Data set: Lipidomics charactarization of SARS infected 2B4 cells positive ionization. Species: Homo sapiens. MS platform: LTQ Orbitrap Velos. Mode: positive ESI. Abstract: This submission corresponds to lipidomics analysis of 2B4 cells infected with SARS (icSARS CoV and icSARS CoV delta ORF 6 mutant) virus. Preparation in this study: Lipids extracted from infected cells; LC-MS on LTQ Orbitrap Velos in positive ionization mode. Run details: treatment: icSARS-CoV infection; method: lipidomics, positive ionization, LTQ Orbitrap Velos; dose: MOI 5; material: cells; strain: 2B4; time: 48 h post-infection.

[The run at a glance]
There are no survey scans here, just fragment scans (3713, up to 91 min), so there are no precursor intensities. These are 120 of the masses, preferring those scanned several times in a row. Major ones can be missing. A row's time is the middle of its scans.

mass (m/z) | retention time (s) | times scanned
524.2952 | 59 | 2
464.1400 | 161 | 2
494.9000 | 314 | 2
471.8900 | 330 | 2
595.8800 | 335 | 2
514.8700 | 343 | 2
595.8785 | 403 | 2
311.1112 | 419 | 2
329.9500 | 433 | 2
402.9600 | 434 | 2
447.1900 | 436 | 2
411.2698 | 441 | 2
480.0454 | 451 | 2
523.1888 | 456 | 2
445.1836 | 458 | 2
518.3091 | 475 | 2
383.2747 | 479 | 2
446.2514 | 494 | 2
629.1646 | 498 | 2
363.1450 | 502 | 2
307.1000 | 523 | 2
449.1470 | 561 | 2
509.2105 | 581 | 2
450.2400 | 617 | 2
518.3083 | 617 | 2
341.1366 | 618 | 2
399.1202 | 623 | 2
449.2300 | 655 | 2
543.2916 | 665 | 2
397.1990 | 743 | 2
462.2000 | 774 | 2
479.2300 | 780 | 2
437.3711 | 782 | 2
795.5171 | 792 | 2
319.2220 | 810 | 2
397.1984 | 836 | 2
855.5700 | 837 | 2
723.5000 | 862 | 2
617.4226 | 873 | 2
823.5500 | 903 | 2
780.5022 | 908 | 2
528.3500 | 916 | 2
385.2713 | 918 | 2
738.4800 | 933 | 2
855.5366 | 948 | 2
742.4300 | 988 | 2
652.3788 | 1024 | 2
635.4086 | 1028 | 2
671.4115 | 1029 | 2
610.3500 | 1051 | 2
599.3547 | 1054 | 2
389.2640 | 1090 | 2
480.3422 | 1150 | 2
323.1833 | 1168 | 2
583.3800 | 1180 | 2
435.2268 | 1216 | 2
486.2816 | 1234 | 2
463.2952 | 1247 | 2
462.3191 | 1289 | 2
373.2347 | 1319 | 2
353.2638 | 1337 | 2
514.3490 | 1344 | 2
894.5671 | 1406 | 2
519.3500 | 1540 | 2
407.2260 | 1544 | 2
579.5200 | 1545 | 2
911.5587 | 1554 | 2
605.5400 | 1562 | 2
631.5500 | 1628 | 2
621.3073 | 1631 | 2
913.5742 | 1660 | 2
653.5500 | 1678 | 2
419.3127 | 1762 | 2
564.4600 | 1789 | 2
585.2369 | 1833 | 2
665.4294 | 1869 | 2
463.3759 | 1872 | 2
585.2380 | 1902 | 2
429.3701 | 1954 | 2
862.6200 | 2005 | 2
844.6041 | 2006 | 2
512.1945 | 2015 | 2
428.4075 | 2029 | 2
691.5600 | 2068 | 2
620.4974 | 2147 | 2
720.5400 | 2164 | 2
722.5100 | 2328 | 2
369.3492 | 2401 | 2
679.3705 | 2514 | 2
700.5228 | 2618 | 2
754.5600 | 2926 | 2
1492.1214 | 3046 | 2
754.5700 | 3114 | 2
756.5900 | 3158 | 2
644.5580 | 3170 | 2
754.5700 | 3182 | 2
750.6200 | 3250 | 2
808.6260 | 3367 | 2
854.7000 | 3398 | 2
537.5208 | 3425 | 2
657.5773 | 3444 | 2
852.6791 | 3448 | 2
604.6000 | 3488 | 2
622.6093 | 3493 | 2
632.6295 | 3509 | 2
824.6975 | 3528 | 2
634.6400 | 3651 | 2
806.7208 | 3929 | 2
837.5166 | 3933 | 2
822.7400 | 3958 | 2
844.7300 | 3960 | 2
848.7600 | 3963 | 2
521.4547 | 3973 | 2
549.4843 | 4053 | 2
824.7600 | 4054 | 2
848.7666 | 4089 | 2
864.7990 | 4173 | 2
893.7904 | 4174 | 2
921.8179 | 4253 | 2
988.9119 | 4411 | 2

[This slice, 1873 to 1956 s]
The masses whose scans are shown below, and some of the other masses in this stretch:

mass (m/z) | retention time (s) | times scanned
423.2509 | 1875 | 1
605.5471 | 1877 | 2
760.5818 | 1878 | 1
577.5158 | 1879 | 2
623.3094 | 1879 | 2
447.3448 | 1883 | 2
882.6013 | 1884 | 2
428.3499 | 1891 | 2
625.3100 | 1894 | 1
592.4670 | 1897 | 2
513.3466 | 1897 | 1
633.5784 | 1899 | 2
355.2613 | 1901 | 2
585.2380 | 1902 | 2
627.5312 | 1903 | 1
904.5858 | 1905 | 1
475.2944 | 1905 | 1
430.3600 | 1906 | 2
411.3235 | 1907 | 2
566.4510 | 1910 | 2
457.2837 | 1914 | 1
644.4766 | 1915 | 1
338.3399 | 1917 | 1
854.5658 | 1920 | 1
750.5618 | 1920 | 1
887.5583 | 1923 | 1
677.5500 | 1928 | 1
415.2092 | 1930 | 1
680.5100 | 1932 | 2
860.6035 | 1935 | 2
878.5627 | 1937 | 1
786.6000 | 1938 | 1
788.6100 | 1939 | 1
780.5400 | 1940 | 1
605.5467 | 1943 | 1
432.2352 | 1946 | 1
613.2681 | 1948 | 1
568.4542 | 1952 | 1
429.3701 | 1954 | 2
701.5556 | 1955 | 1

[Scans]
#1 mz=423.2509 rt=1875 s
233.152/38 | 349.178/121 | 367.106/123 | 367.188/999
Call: Precursor loses C4H8 to 367.188. Tentative formulas, best first: C27H35O4+, score 0.78. Assuming C27H35O4+: assigned ions: 367.188 C23H27O4+, 349.178 C23H25O3+.

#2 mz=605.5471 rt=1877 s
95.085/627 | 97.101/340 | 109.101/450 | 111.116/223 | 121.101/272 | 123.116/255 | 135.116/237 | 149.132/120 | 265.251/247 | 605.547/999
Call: C39H73O4+; most likely C39H74O5 as [M+H-H2O]+. No structure assigned. (p = 0.95) Class: Glycerolipids.

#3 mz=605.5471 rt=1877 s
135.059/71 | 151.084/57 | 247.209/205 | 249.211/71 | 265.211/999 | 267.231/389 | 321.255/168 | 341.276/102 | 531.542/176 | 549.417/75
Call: Assigned product ions: 321.255 C24H33+, 267.231 C17H31O2+. Tentative composition C39H73O4+.

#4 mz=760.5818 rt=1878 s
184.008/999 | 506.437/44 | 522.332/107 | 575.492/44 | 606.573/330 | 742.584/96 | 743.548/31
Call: Tentative composition C42H83NO8P+. This scan alone may not settle the call.

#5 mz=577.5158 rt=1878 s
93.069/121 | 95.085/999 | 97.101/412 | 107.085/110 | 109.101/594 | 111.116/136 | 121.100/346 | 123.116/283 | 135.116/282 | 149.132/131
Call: Peaks explained: 109.101 C8H13+, 97.101 C7H13+, 95.085 C7H11+. Composition C37H69O4+; not identified further. (p = 1.00) Class: Glycerolipids.

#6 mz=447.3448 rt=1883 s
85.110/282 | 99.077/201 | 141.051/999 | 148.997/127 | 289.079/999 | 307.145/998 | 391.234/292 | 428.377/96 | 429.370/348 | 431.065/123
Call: Tentative composition C28H47O4+. This scan alone may not settle the call. Some main peaks are unassigned, so the spectrum may be mixed.

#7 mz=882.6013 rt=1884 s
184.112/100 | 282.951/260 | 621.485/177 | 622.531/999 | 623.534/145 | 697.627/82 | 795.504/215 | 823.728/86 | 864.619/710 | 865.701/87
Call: Tentative composition C45H89NO13P+. This ion alone may not settle the call.

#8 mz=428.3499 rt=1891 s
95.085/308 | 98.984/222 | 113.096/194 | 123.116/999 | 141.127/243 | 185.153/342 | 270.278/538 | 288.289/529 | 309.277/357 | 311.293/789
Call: Fragment formulas: 311.293 C20H39O2+, 288.289 C17H38NO2+, 270.278 C17H36NO+, 123.116 C9H15+. C28H46NO2+ fits the precursor's mass; [M+H]+ of C28H45NO2. Structure not assigned.

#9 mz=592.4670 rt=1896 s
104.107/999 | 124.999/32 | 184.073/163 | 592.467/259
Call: C32H67NO6P+; most likely C32H66NO6P as [M+H]+. No structure assigned. (p = 0.98) Class: Glycerophospholipids.

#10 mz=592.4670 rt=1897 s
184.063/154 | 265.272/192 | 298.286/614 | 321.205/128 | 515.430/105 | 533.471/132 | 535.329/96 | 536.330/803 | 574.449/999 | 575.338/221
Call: Composition C32H67NO6P+; not identified further. This scan alone may not settle the call.

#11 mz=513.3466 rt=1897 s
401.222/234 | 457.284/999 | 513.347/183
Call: Precursor loses C4H8 to 457.284. Tentative composition C32H50O3P+. (p = 0.72).
Possible structures for C32H49O3P [M+H]+ (probability):
12% CC(C)COp1oc2c(C(C)(C)C)cc(C(C)(C)C)cc2c2cc(C(C)(C)C)cc(C(C)(C)C)c2o1
8% CCCCOp1oc2c(C(C)(C)C)cc(C(C)(C)C)cc2c2cc(C(C)(C)C)cc(C(C)(C)C)c2o1 (in silico)
4% CC(C)COp1oc2c(CC(C)C)cc(CC(C)C)cc2c2cc(CC(C)C)cc(CC(C)C)c2o1
76% something else

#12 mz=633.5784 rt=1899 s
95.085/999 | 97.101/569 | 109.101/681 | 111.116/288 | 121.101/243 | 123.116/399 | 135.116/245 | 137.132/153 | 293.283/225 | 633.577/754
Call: Peaks explained: 109.101 C8H13+, 97.101 C7H13+, 95.085 C7H11+. Tentative composition C41H77O4+. (p = 0.81)

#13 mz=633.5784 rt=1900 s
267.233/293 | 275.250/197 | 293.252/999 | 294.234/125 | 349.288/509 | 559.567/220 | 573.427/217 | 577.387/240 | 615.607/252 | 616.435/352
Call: Tentative composition C41H77O4+. This scan alone may not settle the call.

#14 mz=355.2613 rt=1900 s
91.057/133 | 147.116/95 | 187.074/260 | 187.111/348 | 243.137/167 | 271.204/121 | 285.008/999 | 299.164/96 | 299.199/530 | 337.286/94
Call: Precursor loses C4H8 to 299.199. Tentative composition C24H35O2+. This scan alone may not settle the call. (p = 0.74)

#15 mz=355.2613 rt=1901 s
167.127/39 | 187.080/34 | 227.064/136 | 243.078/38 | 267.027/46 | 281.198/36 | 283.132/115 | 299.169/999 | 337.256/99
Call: Tentative composition C24H35O2+. This scan alone may not settle the call. Some main peaks are unassigned, so the spectrum may be mixed.

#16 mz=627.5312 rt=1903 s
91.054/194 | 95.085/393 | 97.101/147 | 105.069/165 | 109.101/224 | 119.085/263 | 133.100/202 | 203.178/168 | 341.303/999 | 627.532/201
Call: C41H71O4+; most likely C41H72O5 as [M+H-H2O]+. No structure assigned. (p = 0.95) Class: Glycerolipids.

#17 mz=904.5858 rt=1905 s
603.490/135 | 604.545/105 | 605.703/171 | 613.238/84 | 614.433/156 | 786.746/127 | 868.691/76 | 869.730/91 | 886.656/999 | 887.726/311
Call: Tentative composition C47H87NO13P+. Some main peaks are unassigned, so the spectrum may be mixed.

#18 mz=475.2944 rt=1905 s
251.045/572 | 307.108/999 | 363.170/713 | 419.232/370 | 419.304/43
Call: C28H44O4P+; most likely C28H43O4P as [M+H]+. No structure assigned. (p = 0.99). Class: Organic phosphoric acids and derivatives.
Possible structures for C28H43O4P [M+H]+ (probability):
36% bis(2,4-ditert-butylphenyl) hydrogen phosphate, CC(C)(C)c1ccc(OP(=O)(O)Oc2ccc(C(C)(C)C)cc2C(C)(C)C)c(C(C)(C)C)c1
64% something else

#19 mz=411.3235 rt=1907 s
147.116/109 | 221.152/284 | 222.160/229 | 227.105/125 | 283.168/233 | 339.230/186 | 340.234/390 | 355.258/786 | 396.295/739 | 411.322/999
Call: Fragment formulas: 339.230 C23H31O2+, 283.168 C19H23O2+, 227.105 C15H15O2+, 221.152 C14H21O2+, 147.116 C11H15+. Tentative composition C28H43O2+.

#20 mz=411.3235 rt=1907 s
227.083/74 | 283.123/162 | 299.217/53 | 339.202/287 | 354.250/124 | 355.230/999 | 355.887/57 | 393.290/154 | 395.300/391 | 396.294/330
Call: Tentative composition C28H43O2+. This scan alone may not settle the call. Some main peaks are unassigned, so the spectrum may be mixed.

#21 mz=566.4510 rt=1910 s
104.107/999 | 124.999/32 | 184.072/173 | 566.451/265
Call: Assigned ions: 184.072 C5H15NO4P+, 104.107 C5H14NO+. Composition C30H65NO6P+; not identified further. (p = 1.00) Class: Glycerophospholipids.

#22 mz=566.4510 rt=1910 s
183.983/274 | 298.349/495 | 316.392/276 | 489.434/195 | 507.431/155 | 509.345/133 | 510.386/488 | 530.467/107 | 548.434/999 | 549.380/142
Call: Composition C30H65NO6P+; not identified further. This scan alone may not settle the call.

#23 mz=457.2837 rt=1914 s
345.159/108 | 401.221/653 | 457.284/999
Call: Precursor loses C4H8 to 401.221. Assigned ions: 401.221 C24H34O3P+, 345.159 C20H26O3P+. C28H42O3P+; most likely C28H41O3P as [M+H]+. No structure assigned. (p = 0.71).
Possible structures for C28H41O3P [M+H]+ (probability):
27% CC(C)(C)c1cc(C(C)(C)C)c2op(O)oc3c(C(C)(C)C)cc(C(C)(C)C)cc3c2c1
73% something else

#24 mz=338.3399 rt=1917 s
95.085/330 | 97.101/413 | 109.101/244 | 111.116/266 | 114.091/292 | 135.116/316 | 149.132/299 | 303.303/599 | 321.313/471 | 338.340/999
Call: C22H44NO+; most likely C22H43NO as [M+H]+. No structure assigned. (p = 0.97) Class: Fatty Acyls.

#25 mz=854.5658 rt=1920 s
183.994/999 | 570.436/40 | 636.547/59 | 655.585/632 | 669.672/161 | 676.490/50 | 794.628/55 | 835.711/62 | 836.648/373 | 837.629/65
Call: Tentative composition C50H81NO8P+. This scan alone may not settle the call.

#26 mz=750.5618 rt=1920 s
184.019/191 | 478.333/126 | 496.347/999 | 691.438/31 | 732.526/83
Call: Tentative composition C40H81NO9P+. This scan alone may not settle the call.

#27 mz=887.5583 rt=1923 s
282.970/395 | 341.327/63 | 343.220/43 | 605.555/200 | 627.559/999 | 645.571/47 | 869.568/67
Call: Likely the lipid PI 38:4 (C47H83O13P, [M+H]+). This scan alone may not settle the call. (p = 0.71)

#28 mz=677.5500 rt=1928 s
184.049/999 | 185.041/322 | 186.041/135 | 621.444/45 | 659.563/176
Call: Reads as inorganic or metal-containing ion. This scan alone may not settle the call. (p = 0.56)

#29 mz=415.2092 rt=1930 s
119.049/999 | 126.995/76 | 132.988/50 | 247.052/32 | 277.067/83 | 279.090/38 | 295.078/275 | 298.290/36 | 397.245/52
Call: Tentative composition C24H31O6+. This scan alone may not settle the call. (p = 0.71).
Possible structures for C24H30O6 [M+H]+ (probability):
13% CCc1ccc(C2OC3COC(c4ccc(CC)cc4)OC3C(C(O)CO)O2)cc1
6% Dimethyldibenzylidene sorbitol, Cc1ccc(C2OC3COC(c4ccc(C)c(C)c4)OC3C(C(O)CO)O2)cc1C
81% something else

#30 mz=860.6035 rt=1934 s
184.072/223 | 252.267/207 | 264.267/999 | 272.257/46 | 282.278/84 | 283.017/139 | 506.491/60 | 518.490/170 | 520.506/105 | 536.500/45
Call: C46H86NO13+; most likely C46H85NO13 as [M+H]+. No structure assigned. (p = 0.99) Class: Sphingolipids.

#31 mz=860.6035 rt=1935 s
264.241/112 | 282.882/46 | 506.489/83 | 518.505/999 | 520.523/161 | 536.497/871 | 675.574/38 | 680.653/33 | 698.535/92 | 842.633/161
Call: Precursor loses C12H20O10 to 536.497. Tentative composition C46H86NO13+.

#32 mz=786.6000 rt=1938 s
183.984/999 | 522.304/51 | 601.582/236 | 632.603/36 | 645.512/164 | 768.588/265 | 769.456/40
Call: Precursor loses H2O to 768.588. Tentative composition C44H85NO8P+. This scan alone may not settle the call. Some main peaks are unassigned, so the spectrum may be mixed.

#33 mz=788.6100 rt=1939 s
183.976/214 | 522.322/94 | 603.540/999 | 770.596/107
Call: Tentative composition C44H87NO8P+. This scan alone may not settle the call.

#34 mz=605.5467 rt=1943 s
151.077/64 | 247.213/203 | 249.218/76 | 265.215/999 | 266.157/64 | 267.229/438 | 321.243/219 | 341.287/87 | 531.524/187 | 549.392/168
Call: Tentative composition C39H73O4+. This scan alone may not settle the call.

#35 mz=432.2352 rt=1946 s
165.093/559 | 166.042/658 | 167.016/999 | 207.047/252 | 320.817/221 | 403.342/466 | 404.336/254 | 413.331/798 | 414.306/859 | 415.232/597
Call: Tentative composition C24H34NO6+. This scan alone may not settle the call. Some main peaks are unassigned, so the spectrum may be mixed.

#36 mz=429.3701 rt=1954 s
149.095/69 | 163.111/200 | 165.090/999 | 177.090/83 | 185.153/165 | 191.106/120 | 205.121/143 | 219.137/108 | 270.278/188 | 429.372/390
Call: Composition C29H49O2+; not identified further. (p = 0.99) Class: Prenol lipids.

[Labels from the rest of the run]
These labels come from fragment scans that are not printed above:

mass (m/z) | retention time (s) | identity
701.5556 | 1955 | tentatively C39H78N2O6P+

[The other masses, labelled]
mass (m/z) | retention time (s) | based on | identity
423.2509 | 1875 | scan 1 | unlabelled
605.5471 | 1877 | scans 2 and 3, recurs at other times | probably C39H74O5 [M+H-H2O]+ (perhaps background, or a peak's tail)
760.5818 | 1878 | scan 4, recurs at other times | tentatively C42H83NO8P+ (perhaps background, or a peak's tail)
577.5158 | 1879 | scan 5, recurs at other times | C37H69O4+ (perhaps background, or a peak's tail)
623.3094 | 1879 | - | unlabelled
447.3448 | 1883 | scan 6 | tentatively C28H47O4+ (the spectrum may be mixed)
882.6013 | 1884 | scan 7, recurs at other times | tentatively C45H89NO13P+ (perhaps background, or a peak's tail)
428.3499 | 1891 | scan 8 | probably C28H45NO2 [M+H]+
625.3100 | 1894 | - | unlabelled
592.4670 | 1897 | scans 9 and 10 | probably C32H66NO6P [M+H]+
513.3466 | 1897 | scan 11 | tentatively C32H50O3P+
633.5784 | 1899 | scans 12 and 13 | tentatively C41H77O4+
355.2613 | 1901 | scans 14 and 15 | tentatively C24H35O2+
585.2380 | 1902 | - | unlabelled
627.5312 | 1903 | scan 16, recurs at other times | probably C41H72O5 [M+H-H2O]+ (perhaps background, or a peak's tail)
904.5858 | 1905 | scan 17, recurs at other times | tentatively C47H87NO13P+ (the spectrum may be mixed) (perhaps background, or a peak's tail)
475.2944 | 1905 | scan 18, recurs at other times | probably C28H43O4P [M+H]+ (perhaps background, or a peak's tail)
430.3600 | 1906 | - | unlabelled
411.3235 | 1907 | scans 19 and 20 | tentatively C28H43O2+
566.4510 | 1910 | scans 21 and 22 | C30H65NO6P+
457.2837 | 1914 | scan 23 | probably C28H41O3P [M+H]+
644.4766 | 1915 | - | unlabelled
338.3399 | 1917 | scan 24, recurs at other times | probably C22H43NO [M+H]+ (perhaps background, or a peak's tail)
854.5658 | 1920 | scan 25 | tentatively C50H81NO8P+
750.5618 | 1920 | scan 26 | tentatively C40H81NO9P+
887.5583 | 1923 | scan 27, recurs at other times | likely PI 38:4, C47H83O13P [M+H]+ (perhaps background, or a peak's tail)
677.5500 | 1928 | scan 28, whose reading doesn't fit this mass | unlabelled
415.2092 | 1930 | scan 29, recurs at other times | tentatively C24H31O6+ (perhaps background, or a peak's tail)
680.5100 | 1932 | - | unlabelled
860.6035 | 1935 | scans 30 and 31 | probably C46H85NO13 [M+H]+
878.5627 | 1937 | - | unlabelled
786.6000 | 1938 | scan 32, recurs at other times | tentatively C44H85NO8P+ (the spectrum may be mixed) (perhaps background, or a peak's tail)
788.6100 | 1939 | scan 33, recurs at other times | tentatively C44H87NO8P+ (perhaps background, or a peak's tail)
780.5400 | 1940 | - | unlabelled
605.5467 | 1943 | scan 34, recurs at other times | tentatively C39H73O4+ (perhaps background, or a peak's tail)
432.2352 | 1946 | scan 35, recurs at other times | tentatively C24H34NO6+ (the spectrum may be mixed) (perhaps background, or a peak's tail)
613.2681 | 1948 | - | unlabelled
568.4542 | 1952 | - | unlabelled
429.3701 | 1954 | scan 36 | C29H49O2+